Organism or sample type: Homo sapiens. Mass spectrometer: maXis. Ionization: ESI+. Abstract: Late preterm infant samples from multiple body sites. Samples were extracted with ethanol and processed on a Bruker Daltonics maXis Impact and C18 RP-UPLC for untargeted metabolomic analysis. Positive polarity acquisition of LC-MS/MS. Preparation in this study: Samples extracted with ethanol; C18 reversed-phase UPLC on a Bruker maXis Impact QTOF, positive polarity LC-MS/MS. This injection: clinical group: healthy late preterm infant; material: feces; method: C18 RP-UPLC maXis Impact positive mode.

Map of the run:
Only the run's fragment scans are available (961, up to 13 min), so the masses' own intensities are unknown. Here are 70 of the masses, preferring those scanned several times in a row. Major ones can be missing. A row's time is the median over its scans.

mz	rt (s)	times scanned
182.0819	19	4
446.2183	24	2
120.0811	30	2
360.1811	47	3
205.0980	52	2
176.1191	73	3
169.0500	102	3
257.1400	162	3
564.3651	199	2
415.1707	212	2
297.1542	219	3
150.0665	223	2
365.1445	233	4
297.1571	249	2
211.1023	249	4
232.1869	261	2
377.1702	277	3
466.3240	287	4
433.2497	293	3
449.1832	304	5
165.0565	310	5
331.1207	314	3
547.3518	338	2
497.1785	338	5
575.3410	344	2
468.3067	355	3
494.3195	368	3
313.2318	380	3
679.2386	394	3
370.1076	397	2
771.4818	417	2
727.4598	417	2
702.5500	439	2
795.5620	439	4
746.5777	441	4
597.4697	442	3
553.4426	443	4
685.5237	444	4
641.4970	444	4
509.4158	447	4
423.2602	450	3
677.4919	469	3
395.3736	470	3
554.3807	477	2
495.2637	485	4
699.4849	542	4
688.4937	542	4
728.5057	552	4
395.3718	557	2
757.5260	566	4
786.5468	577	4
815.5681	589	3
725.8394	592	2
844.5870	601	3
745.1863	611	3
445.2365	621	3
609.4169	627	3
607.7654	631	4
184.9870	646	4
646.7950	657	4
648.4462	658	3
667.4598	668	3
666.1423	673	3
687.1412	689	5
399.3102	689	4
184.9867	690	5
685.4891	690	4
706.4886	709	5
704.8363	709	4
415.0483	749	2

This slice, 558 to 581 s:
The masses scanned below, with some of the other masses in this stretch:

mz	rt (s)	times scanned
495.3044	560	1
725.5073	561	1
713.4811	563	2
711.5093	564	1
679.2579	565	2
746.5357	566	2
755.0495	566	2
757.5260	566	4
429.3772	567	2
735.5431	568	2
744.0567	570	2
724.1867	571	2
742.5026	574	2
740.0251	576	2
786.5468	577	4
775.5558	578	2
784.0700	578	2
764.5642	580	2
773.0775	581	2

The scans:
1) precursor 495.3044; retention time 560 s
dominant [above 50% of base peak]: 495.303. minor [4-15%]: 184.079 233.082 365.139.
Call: The ion is C29H45NaO3P+. This ion alone may not settle the call.

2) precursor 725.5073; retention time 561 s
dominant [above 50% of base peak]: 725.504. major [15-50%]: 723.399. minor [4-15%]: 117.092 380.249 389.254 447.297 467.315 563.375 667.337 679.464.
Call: Losses from the precursor: C2H6O to 679.464.

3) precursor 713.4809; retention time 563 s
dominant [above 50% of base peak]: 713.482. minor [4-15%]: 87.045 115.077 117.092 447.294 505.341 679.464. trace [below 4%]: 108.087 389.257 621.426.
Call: Low-mass fragments fit 117.092 C6H13O2+, 115.077 C6H11O2+, 87.045 C4H7O2+.

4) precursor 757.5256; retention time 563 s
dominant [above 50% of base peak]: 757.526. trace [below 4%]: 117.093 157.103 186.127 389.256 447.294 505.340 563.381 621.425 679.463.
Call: Tentative composition C42H75N2NaO6P+. This ion alone may not settle the call. Estimated probability 0.85.
Fragment ions: 757.526 C42H75N2NaO6P+ (precursor); 447.294 C20H45N2NaO5P+; 117.093 C6H13O2+

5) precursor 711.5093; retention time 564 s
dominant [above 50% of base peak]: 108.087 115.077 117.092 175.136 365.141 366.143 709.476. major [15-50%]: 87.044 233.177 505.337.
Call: Low-mass fragments fit 117.092 C6H13O2+, 115.077 C6H11O2+, 87.044 C4H7O2+.

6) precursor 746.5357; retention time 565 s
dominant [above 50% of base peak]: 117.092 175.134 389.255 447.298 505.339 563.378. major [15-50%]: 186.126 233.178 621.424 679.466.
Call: Low-mass fragments fit 117.092 C6H13O2+.

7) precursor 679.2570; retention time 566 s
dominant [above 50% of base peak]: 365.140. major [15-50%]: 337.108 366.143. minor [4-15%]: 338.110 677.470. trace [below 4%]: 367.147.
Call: Ranked ion formulas (unconfirmed): C40H39O10+, score 0.21.

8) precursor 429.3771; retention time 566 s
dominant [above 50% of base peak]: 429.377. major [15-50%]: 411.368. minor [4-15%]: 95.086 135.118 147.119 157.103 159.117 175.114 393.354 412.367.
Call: Likely formula C29H48O2 ([M+H]+, ion C29H49O2+). Estimated probability 0.79.
Possible structures for C29H48O2 [M+H]+ (probability): CCC(CCC(C)C1CCC2C3C(=O)C=C4CC(O)CCC4(C)C3CCC12C)C(C)C (0.23); Stigmastane-3,6-dione, CCC(CCC(C)C1CCC2C3CC(=O)C4CC(=O)CCC4(C)C3CCC12C)C(C)C (0.06); CCC(CCC(C)C1CCC2C3C(C=O)=C4CC(O)CCC4(C)C3CCC12C)C(C)C (0.06); not listed (0.65)
Fragment ions: 429.377 C29H49O2+ (precursor); 393.354 C29H45+; 175.114 C12H15O+; 159.117 C12H15+; 147.119 C11H15+; 135.118 C10H15+; 95.086 C7H11+

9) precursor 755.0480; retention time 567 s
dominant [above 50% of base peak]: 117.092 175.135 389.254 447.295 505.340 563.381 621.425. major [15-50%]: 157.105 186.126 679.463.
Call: Not annotated.

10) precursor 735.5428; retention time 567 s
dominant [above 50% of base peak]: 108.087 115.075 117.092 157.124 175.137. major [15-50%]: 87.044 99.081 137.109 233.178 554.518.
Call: Tentative composition C42H76N2O6P+. A better scan would help confirm this. Estimated probability 0.84.
Fragment ions: 157.124 C9H17O2+; 117.092 C6H13O2+; 115.075 C6H11O2+; 99.081 C6H11O+; 87.044 C4H7O2+

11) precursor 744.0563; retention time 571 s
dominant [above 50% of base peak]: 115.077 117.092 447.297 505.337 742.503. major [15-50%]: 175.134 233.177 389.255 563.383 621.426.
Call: Low-mass fragments fit 115.077 C6H11O2+.

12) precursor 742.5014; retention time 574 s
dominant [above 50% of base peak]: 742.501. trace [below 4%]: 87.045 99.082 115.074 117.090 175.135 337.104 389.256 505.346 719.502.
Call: Low-mass fragments fit 99.082 C6H11O+, 87.045 C4H7O2+.

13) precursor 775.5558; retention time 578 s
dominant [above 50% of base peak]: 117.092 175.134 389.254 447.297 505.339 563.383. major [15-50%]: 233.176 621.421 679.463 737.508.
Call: Low-mass fragments fit 117.092 C6H13O2+.

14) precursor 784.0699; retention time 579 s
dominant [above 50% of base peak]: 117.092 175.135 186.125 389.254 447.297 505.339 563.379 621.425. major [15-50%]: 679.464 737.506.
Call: Low-mass fragments fit 117.092 C6H13O2+.

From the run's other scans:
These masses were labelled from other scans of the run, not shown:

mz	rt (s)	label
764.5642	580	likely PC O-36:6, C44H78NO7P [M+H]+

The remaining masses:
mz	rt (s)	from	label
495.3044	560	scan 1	probably C29H45NaO3P+
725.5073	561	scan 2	no label
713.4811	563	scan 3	no label
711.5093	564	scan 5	no label
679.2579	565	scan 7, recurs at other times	no label (perhaps background, or a peak's tail)
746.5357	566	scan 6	no label
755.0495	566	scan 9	no label
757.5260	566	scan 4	tentatively C42H75N2NaO6P+
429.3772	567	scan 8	probably C29H48O2 [M+H]+
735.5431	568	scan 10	tentatively C42H76N2O6P+
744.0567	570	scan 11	no label
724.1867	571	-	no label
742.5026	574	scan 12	no label
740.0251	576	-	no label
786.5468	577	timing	probably [M+Na]+ of the molecule that gives 764.5642 (likely PC O-36:6)
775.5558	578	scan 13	no label
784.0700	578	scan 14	no label
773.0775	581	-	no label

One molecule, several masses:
- At 580 s, 2 masses probably come from one molecule, likely PC O-36:6 (C44H78NO7P): 764.5642 [M+H]+ and 786.5468 [M+Na]+.